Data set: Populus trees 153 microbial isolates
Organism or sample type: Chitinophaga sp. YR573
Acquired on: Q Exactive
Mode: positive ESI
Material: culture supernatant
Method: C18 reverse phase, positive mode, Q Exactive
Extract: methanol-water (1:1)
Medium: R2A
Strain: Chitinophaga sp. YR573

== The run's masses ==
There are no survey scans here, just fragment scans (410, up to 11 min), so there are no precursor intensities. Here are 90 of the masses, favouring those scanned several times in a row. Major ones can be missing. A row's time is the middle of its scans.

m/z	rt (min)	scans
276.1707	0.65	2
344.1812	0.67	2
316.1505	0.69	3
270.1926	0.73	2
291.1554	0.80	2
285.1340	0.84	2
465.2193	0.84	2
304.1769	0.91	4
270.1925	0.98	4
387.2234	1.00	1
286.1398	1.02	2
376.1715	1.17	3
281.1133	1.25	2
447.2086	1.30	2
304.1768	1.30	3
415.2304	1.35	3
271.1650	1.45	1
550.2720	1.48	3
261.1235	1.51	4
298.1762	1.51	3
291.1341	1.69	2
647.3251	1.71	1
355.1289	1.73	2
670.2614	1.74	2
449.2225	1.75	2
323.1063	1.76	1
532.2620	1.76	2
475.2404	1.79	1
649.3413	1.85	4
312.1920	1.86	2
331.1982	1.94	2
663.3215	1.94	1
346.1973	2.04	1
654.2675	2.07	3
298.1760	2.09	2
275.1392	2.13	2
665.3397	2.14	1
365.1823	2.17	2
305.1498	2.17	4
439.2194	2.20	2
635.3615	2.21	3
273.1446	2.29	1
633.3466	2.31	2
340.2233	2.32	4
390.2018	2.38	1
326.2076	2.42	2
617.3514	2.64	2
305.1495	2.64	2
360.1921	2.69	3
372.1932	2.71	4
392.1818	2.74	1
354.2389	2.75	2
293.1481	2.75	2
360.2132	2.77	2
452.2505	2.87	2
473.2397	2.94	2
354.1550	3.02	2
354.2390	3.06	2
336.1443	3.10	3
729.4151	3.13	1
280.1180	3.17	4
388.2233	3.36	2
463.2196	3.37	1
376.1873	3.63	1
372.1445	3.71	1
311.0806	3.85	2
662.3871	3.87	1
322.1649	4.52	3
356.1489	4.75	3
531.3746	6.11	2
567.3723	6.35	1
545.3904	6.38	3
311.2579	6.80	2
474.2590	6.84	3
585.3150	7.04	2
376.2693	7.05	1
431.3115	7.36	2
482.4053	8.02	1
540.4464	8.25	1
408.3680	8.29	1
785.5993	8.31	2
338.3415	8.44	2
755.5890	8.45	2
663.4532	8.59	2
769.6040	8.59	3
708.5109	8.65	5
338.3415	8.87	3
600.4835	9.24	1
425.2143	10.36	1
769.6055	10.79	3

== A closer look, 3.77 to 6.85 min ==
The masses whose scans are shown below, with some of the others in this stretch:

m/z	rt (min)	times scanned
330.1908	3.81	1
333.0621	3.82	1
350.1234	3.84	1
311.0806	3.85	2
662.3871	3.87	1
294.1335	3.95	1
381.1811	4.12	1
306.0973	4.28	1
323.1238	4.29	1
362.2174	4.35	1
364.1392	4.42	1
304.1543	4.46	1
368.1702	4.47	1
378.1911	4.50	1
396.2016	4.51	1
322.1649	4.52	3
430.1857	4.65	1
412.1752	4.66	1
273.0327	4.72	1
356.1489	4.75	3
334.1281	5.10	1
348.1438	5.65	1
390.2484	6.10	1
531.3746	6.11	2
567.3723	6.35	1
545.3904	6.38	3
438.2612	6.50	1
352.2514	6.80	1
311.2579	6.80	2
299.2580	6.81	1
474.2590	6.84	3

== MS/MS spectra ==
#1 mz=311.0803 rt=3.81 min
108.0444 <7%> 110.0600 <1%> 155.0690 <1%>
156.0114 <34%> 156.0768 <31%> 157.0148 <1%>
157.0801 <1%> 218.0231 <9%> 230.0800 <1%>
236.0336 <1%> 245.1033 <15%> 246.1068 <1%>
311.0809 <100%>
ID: [M+H]+, C12H14N4O4S, COc1cc(NS(=O)(=O)c2ccc(N)cc2)nc(OC)n1, Sulfadimethoxine [level 2].
Assigned peaks:
- 311.0809 C12H15N4O4S+ precursor
- 245.1033 C12H13N4O2+ loss of H2O2S
- 218.0231 C6H8N3O4S+ (*S(=O)(=O)Nc1cc(OC)nc(OC)n1)
- 156.0768 C6H10N3O2+ (*Nc1cc(OC)nc(OC)n1)
- 156.0114 C6H6NO2S+ (*S(=O)(=O)c1ccc(N)cc1)
- 108.0444 C6H6NO+

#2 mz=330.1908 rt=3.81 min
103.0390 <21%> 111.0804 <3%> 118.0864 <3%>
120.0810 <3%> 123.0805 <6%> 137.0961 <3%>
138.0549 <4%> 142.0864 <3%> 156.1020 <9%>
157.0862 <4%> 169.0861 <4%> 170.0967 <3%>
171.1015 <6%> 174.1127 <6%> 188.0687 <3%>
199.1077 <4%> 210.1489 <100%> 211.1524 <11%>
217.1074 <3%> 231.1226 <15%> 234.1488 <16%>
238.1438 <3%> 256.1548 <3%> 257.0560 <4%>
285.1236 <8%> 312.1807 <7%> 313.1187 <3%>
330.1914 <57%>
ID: The ion is C16H28NO6+. Confidence 0.99.
Assigned peaks:
- 330.1914 C16H28NO6+ precursor
- 312.1807 C16H26NO5+ loss of H2O
- 234.1488 C14H20NO2+
- 231.1226 C11H19O5+ loss of C5H9NO
- 210.1489 C12H20NO2+
- 174.1127 C8H16NO3+
- 171.1015 C9H15O3+
- 156.1020 C8H14NO2+
- 123.0805 C8H11O+
- 103.0390 C4H7O3+

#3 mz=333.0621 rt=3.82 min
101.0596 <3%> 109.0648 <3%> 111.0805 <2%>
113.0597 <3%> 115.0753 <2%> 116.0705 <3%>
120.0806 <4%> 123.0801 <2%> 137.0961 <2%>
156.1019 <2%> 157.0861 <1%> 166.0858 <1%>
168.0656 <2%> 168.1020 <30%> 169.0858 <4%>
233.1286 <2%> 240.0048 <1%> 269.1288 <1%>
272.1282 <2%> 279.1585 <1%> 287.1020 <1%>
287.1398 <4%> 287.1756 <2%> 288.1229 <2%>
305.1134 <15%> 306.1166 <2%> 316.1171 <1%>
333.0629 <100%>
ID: Comes out with scan 1, and together they fit one molecule, C12H14N4O4S, as [M+H]+ there and [M+Na]+ here. Likely Sulfadimethoxine, COc1cc(NS(=O)(=O)c2ccc(N)cc2)nc(OC)n1 (C12H14N4O4S, [M+Na]+). Confidence 0.73. Class: Benzene and substituted derivatives. This ion alone may not settle the call.
Assigned peaks:
- 333.0629 C12H14N4NaO4S+ precursor
- 240.0048 C6H7N3NaO4S+ loss of C6H7N
- 169.0858 C9H13O3+
- 168.1020 C9H14NO2+
- 168.0656 C8H10NO3+
- 166.0858 C9H12NO2+
- 137.0961 C9H13O+
- 123.0801 C8H11O+
- 120.0806 C8H10N+
- 116.0705 C5H10NO2+
- 115.0753 C6H11O2+
- 113.0597 C6H9O2+
- 111.0805 C7H11O+
- 109.0648 C7H9O+
- 101.0596 C5H9O2+

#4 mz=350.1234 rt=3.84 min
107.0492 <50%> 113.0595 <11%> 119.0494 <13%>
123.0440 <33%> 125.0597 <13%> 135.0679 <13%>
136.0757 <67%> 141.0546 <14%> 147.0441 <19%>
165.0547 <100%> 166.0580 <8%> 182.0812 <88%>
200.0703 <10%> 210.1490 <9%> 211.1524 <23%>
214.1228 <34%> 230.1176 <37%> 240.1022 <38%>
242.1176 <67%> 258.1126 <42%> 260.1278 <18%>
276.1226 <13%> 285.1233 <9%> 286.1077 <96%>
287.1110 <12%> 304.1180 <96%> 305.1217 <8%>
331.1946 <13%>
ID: The ion is C17H20NO7+. Confidence 1.00. Class: Carboxylic acids and derivatives.
Assigned peaks:
- 304.1180 C16H18NO5+ loss of CH2O2
- 286.1077 C16H16NO4+ loss of CH2O2 + H2O
- 276.1226 C15H18NO4+ loss of C2H2O3
- 260.1278 C15H18NO3+ loss of C2H2O4
- 258.1126 C15H16NO3+ loss of C2H4O4
- 242.1176 C15H16NO2+
- 240.1022 C15H14NO2+
- 230.1176 C14H16NO2+
- 214.1228 C14H16NO+
- 200.0703 C12H10NO2+
- 182.0812 C9H12NO3+
- 165.0547 C9H9O3+
- 147.0441 C9H7O2+
- 141.0546 C7H9O3+
- 136.0757 C8H10NO+
- 135.0679 C8H9NO+•
- 125.0597 C7H9O2+
- 123.0440 C7H7O2+
- 119.0494 C8H7O+
- 113.0595 C6H9O2+
- 107.0492 C7H7O+

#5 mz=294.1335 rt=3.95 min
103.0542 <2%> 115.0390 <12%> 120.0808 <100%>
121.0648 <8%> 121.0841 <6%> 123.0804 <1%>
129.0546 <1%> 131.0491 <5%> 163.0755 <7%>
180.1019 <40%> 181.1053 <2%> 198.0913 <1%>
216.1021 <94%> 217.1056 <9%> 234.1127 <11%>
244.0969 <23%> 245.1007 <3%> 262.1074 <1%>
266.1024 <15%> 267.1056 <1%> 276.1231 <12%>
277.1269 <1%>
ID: Likely formula C15H19NO5 ([M+H]+, ion C15H20NO5+). Confidence 1.00. Class: Carboxylic acids and derivatives.
Assigned peaks:
- 276.1231 C15H18NO4+ loss of H2O
- 266.1024 C13H16NO5+ loss of C2H4
- 244.0969 C14H14NO3+
- 234.1127 C13H16NO3+ loss of C2H4O2
- 216.1021 C13H14NO2+ loss of C2H6O3
- 180.1019 C10H14NO2+
- 163.0755 C10H11O2+
- 131.0491 C9H7O+
- 121.0648 C8H9O+
- 120.0808 C8H10N+
- 115.0390 C5H7O3+
Ranked candidates for C15H19NO5 [M+H]+:
- COC(=O)C(Cc1ccccc1)NC(=O)CC(C)C(=O)O, p=0.06
- COC(=O)C(Cc1ccccc1)NC(=O)CCCC(=O)O, p=0.05
- COC(=O)C(Cc1ccccc1)NC(=O)C(C)CC(=O)O, p=0.05
- not listed, p=0.84

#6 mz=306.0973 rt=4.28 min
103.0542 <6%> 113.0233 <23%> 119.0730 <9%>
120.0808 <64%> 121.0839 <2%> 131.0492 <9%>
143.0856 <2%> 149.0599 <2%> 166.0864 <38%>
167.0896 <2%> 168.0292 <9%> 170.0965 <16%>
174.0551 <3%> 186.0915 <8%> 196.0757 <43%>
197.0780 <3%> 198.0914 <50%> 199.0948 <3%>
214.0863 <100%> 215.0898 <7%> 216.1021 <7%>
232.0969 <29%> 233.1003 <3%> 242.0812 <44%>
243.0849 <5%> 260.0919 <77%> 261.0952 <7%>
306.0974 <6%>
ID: The ion is C15H16NO6+. Confidence 1.00.
Assigned peaks:
- 306.0974 C15H16NO6+ precursor
- 260.0919 C14H14NO4+ loss of CH2O2
- 242.0812 C14H12NO3+ loss of CH2O2 + H2O
- 232.0969 C13H14NO3+ loss of C2H2O3
- 216.1021 C13H14NO2+ loss of C2H2O4
- 214.0863 C13H12NO2+ loss of C2H4O4
- 198.0914 C13H12NO+
- 196.0757 C13H10NO+
- 186.0915 C12H12NO+
- 170.0965 C12H12N+
- 168.0292 C7H6NO4+
- 166.0864 C9H12NO2+
- 131.0492 C9H7O+
- 120.0808 C8H10N+
- 113.0233 C5H5O3+
- 103.0542 C8H7+

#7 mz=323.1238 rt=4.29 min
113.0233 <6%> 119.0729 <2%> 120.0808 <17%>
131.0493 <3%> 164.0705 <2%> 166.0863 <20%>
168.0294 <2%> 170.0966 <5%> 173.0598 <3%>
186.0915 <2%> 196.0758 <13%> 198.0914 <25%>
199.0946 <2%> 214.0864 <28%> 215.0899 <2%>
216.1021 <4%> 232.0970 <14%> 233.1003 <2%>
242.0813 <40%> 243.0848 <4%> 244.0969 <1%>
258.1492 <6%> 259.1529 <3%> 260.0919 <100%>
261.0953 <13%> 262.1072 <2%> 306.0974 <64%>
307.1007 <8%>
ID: The ion is C15H19N2O6+. Confidence 1.00. Class: Carboxylic acids and derivatives.
Assigned peaks:
- 306.0974 C15H16NO6+ loss of NH3
- 260.0919 C14H14NO4+ loss of CH5NO2
- 242.0813 C14H12NO3+
- 232.0970 C13H14NO3+ loss of C2H5NO3
- 214.0864 C13H12NO2+
- 198.0914 C13H12NO+
- 196.0758 C13H10NO+
- 170.0966 C12H12N+
- 166.0863 C9H12NO2+
- 120.0808 C8H10N+
- 113.0233 C5H5O3+

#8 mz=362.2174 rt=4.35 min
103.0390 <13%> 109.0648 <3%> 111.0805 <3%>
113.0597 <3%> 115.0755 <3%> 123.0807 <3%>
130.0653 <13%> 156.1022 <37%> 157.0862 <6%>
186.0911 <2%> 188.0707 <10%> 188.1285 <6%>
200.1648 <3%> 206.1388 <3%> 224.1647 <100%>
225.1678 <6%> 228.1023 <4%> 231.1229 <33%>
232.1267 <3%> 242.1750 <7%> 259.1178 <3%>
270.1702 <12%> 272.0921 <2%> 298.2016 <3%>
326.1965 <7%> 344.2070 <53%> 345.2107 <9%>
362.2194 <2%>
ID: Likely formula C17H31NO7 ([M+H]+, ion C17H32NO7+). Confidence 0.99. Class: Carboxylic acids and derivatives.
Assigned peaks:
- 362.2194 C17H32NO7+ precursor
- 344.2070 C17H30NO6+ loss of H2O
- 326.1965 C17H28NO5+ loss of 2 H2O
- 270.1702 C14H24NO4+ loss of C3H8O3
- 242.1750 C13H24NO3+
- 231.1229 C11H19O5+
- 224.1647 C13H22NO2+
- 188.1285 C9H18NO3+
- 188.0707 C11H10NO2+
- 157.0862 C8H13O3+
- 156.1022 C8H14NO2+
- 130.0653 C9H8N+
- 103.0390 C4H7O3+

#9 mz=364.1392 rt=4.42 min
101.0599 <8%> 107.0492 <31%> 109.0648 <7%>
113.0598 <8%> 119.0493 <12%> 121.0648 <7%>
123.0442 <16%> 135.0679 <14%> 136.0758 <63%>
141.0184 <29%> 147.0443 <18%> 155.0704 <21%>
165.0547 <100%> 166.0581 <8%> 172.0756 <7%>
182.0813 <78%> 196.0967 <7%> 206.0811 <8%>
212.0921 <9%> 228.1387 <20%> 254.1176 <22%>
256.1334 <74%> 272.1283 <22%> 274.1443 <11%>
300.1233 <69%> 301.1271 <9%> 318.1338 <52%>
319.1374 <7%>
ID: The ion is C18H22NO7+. Confidence 1.00. Class: Carboxylic acids and derivatives.
Assigned peaks:
- 318.1338 C17H20NO5+ loss of CH2O2
- 300.1233 C17H18NO4+ loss of CH2O2 + H2O
- 274.1443 C16H20NO3+ loss of C2H2O4
- 272.1283 C16H18NO3+ loss of C2H4O4
- 256.1334 C16H18NO2+
- 254.1176 C16H16NO2+
- 228.1387 C15H18NO+
- 212.0921 C10H14NO4+
- 206.0811 C11H12NO3+
- 196.0967 C10H14NO3+
- 182.0813 C9H12NO3+
- 172.0756 C11H10NO+
- 165.0547 C9H9O3+
- 155.0704 C8H11O3+
- 147.0443 C9H7O2+
- 141.0184 C6H5O4+
- 136.0758 C8H10NO+
- 135.0679 C8H9NO+•
- 123.0442 C7H7O2+
- 121.0648 C8H9O+
- 119.0493 C8H7O+
- 113.0598 C6H9O2+
- 109.0648 C7H9O+
- 107.0492 C7H7O+
- 101.0599 C5H9O2+

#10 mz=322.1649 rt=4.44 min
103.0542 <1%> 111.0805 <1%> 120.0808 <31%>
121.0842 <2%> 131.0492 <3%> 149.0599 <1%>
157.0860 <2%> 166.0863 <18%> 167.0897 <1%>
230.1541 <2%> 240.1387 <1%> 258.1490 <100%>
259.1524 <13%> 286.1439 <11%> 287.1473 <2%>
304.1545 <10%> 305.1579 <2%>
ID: Likely formula C17H23NO5 ([M+H]+, ion C17H24NO5+). Confidence 0.99. Class: Carboxylic acids and derivatives.
Assigned peaks:
- 304.1545 C17H22NO4+ loss of H2O
- 286.1439 C17H20NO3+ loss of 2 H2O
- 258.1490 C16H20NO2+ loss of CH2O2 + H2O
- 166.0863 C9H12NO2+
- 120.0808 C8H10N+

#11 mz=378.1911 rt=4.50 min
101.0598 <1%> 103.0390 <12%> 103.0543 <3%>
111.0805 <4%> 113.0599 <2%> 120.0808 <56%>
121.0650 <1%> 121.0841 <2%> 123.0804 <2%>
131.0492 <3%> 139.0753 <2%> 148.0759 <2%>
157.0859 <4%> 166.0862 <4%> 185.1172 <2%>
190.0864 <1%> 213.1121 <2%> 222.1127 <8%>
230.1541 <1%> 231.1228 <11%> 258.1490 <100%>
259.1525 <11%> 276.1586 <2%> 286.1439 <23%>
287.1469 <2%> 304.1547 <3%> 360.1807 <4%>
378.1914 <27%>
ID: The ion is C20H28NO6+. Confidence 0.99. Class: Carboxylic acids and derivatives.
Assigned peaks:
- 378.1914 C20H28NO6+ precursor
- 286.1439 C17H20NO3+ loss of C3H8O3
- 258.1490 C16H20NO2+
- 231.1228 C11H19O5+
- 222.1127 C12H16NO3+
- 120.0808 C8H10N+
- 103.0390 C4H7O3+

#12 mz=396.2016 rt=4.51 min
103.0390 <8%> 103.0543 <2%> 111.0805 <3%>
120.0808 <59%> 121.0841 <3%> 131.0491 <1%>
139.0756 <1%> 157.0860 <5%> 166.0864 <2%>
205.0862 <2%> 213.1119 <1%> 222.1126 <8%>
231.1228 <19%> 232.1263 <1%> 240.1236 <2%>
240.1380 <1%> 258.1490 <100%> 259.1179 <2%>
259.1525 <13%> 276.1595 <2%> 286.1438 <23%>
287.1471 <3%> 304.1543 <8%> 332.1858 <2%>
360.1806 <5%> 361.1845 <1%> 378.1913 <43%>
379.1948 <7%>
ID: Likely formula C20H29NO7 ([M+H]+, ion C20H30NO7+). Confidence 1.00. Class: Carboxylic acids and derivatives.
Assigned peaks:
- 378.1913 C20H28NO6+ loss of H2O
- 360.1806 C20H26NO5+ loss of 2 H2O
- 304.1543 C17H22NO4+ loss of C3H8O3
- 286.1438 C17H20NO3+
- 258.1490 C16H20NO2+
- 231.1228 C11H19O5+
- 222.1126 C12H16NO3+
- 157.0860 C8H13O3+
- 120.0808 C8H10N+
- 103.0390 C4H7O3+

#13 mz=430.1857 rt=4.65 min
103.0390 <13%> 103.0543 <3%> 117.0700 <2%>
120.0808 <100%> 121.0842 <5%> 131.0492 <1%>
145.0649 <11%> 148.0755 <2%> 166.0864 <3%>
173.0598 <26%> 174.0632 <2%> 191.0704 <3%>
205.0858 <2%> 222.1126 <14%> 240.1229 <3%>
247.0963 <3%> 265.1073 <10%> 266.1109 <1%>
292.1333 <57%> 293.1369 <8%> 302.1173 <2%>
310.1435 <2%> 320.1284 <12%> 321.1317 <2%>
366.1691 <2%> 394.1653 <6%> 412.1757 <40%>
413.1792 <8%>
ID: Likely formula C23H27NO7 ([M+H]+, ion C23H28NO7+). Confidence 1.00. Class: Carboxylic acids and derivatives.
Assigned peaks:
- 412.1757 C23H26NO6+ loss of H2O
- 394.1653 C23H24NO5+ loss of 2 H2O
- 320.1284 C20H18NO3+
- 292.1333 C19H18NO2+
- 265.1073 C14H17O5+
- 222.1126 C12H16NO3+
- 173.0598 C11H9O2+
- 145.0649 C10H9O+
- 120.0808 C8H10N+
- 103.0390 C4H7O3+

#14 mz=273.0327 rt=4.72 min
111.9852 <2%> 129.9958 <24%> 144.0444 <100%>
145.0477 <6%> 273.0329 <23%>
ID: Likely Indolokine A5, O=C(O)c1csc(C(=O)c2c[nH]c3ccccc23)n1 (C13H8N2O3S, [M+H]+). Confidence 0.74. Class: Indoles and derivatives.
Assigned peaks:
- 273.0329 C13H9N2O3S+ precursor
- 144.0444 C9H6NO+ (*C(=O)c1c[nH]c2ccccc12)
- 129.9958 C4H4NO2S+ (*c1nc(C(=O)O)cs1)
Ranked candidates for C13H8N2O3S [M+H]+:
- Indolokine A5, O=C(O)c1csc(C(=O)c2c[nH]c3ccccc23)n1, p=0.74
- 1H-indole-3-carbonyl 1,3-thiazole-4-carboxylate, O=C(OC(=O)c1c[nH]c2ccccc12)c1cscn1, p=0.03
- not listed, p=0.23

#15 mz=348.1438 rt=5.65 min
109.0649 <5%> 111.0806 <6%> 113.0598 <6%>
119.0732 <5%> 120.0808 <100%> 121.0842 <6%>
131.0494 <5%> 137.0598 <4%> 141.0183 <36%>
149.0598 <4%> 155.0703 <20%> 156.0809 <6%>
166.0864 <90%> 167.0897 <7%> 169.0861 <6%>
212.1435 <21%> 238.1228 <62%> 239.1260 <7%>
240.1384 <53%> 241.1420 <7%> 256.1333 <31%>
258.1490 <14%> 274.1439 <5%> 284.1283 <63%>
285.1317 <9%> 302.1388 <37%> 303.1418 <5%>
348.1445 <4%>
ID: Likely formula C18H21NO6 ([M+H]+, ion C18H22NO6+). Confidence 0.99. Class: Carboxylic acids and derivatives.
Assigned peaks:
- 348.1445 C18H22NO6+ precursor
- 302.1388 C17H20NO4+ loss of CH2O2
- 284.1283 C17H18NO3+ loss of CH2O2 + H2O
- 274.1439 C16H20NO3+ loss of C2H2O3
- 258.1490 C16H20NO2+ loss of C2H2O4
- 256.1333 C16H18NO2+ loss of C2H4O4
- 240.1384 C16H18NO+
- 238.1228 C16H16NO+
- 212.1435 C15H18N+
- 169.0861 C9H13O3+
- 166.0864 C9H12NO2+
- 156.0809 C11H10N+
- 155.0703 C8H11O3+
- 149.0598 C9H9O2+
- 141.0183 C6H5O4+
- 137.0598 C8H9O2+
- 131.0494 C9H7O+
- 120.0808 C8H10N+
- 113.0598 C6H9O2+
- 111.0806 C7H11O+
- 109.0649 C7H9O+

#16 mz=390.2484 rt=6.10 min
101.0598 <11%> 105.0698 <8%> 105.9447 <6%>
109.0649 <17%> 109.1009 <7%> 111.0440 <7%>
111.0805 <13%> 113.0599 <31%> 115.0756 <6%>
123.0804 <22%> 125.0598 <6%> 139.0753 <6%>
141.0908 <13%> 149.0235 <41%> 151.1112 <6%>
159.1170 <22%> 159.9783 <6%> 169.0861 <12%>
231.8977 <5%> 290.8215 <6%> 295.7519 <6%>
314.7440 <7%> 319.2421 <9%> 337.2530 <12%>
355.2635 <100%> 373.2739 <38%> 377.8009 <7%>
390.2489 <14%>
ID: Likely formula C19H32O7 ([M+NH4]+, ion C19H36NO7+). A better scan would help confirm this. Confidence 0.74.
Assigned peaks:
- 390.2489 C19H36NO7+ precursor
- 169.0861 C9H13O3+
- 159.1170 C12H15+
- 151.1112 C10H15O+
- 149.0235 C8H5O3+
- 141.0908 C8H13O2+
- 139.0753 C8H11O2+
- 125.0598 C7H9O2+
- 123.0804 C8H11O+
- 115.0756 C6H11O2+
- 113.0599 C6H9O2+
- 111.0805 C7H11O+
- 111.0440 C6H7O2+
- 109.1009 C8H13+
- 109.0649 C7H9O+
- 105.0698 C8H9+
- 101.0598 C5H9O2+

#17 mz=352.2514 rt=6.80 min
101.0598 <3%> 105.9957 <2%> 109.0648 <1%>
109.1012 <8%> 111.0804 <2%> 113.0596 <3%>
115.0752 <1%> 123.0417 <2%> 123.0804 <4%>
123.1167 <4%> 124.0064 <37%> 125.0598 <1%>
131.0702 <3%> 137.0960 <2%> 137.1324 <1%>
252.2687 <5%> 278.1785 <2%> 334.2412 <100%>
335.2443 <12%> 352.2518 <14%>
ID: Likely formula C17H37NO4S ([M+H]+, ion C17H38NO4S+). Confidence 0.95. Class: Organic sulfonic acids and derivatives.
Assigned peaks:
- 352.2518 C17H38NO4S+ precursor
- 334.2412 C17H36NO3S+ loss of H2O
- 252.2687 C17H34N+
- 124.0064 C2H6NO3S+
- 123.1167 C9H15+
- 123.0804 C8H11O+
- 109.1012 C8H13+

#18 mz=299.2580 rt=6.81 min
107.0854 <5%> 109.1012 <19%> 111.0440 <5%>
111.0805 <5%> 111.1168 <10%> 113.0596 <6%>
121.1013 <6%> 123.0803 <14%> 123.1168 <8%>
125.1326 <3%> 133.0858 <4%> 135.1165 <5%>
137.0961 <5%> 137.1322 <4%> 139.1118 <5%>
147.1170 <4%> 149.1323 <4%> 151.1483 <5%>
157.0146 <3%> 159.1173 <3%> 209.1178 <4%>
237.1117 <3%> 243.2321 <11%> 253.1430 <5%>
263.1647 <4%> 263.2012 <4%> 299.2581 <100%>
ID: The ion is C18H35O3+. Confidence 0.98.
Assigned peaks:
- 299.2581 C18H35O3+ precursor
- 243.2321 C15H31O2+ loss of C3H4O
- 159.1173 C12H15+
- 151.1483 C11H19+
- 149.1323 C11H17+
- 147.1170 C11H15+
- 139.1118 C9H15O+
- 137.1322 C10H17+
- 137.0961 C9H13O+
- 135.1165 C10H15+
- 125.1326 C9H17+
- 123.1168 C9H15+
- 123.0803 C8H11O+
- 121.1013 C9H13+
- 113.0596 C6H9O2+
- 111.1168 C8H15+
- 111.0805 C7H11O+
- 111.0440 C6H7O2+
- 109.1012 C8H13+
- 107.0854 C8H11+

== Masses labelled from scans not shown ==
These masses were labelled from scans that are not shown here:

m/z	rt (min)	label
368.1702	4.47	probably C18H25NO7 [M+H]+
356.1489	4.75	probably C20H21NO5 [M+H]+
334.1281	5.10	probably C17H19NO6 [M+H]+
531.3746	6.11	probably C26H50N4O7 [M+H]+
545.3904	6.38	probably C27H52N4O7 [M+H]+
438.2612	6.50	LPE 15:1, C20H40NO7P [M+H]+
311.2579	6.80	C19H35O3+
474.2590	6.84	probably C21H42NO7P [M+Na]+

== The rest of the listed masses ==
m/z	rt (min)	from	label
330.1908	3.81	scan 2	C16H28NO6+
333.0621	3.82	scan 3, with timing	probably [M+Na]+ of the molecule that gives 311.0806 (putatively Sulfadimethoxine), often an added standard
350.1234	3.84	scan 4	C17H20NO7+
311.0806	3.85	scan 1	putatively Sulfadimethoxine, C12H14N4O4S [M+H]+, often an added standard
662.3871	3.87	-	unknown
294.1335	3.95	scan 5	probably C15H19NO5 [M+H]+
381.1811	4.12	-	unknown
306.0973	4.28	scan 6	C15H16NO6+
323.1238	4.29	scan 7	C15H19N2O6+
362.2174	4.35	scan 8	probably C17H31NO7 [M+H]+
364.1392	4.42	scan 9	C18H22NO7+
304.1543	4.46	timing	probably [M+H-H2O]+ of the molecule that gives 322.1649 (C17H23NO5)
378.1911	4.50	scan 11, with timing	probably [M+H-H2O]+ of the molecule that gives 396.2016 (C20H29NO7)
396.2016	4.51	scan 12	probably C20H29NO7 [M+H]+
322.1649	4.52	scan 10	probably C17H23NO5 [M+H]+
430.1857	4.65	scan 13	probably C23H27NO7 [M+H]+
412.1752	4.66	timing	probably [M+H-H2O]+ of the molecule that gives 430.1857 (C23H27NO7)
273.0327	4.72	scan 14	likely Indolokine A5, C13H8N2O3S [M+H]+
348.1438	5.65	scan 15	probably C18H21NO6 [M+H]+
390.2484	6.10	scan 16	probably C19H32O7 [M+NH4]+
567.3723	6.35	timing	probably [M+Na]+ of the molecule that gives 545.3904 (C27H52N4O7)
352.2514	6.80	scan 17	probably C17H37NO4S [M+H]+
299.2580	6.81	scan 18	C18H35O3+

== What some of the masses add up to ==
- At 3.85 min, 2 masses probably come from one molecule, putatively Sulfadimethoxine (C12H14N4O4S), often an added standard: 311.0806 [M+H]+ and 333.0621 [M+Na]+.
- At 4.51 min, 2 masses probably come from one molecule, C20H29NO7: 396.2016 [M+H]+ and 378.1911 [M+H-H2O]+.
- At 4.52 min, 2 masses probably come from one molecule, C17H23NO5: 322.1649 [M+H]+ and 304.1543 [M+H-H2O]+.
- At 4.65 min, 2 masses probably come from one molecule, C23H27NO7: 430.1857 [M+H]+ and 412.1752 [M+H-H2O]+.
- At 6.38 min, 2 masses probably come from one molecule, C27H52N4O7: 545.3904 [M+H]+ and 567.3723 [M+Na]+.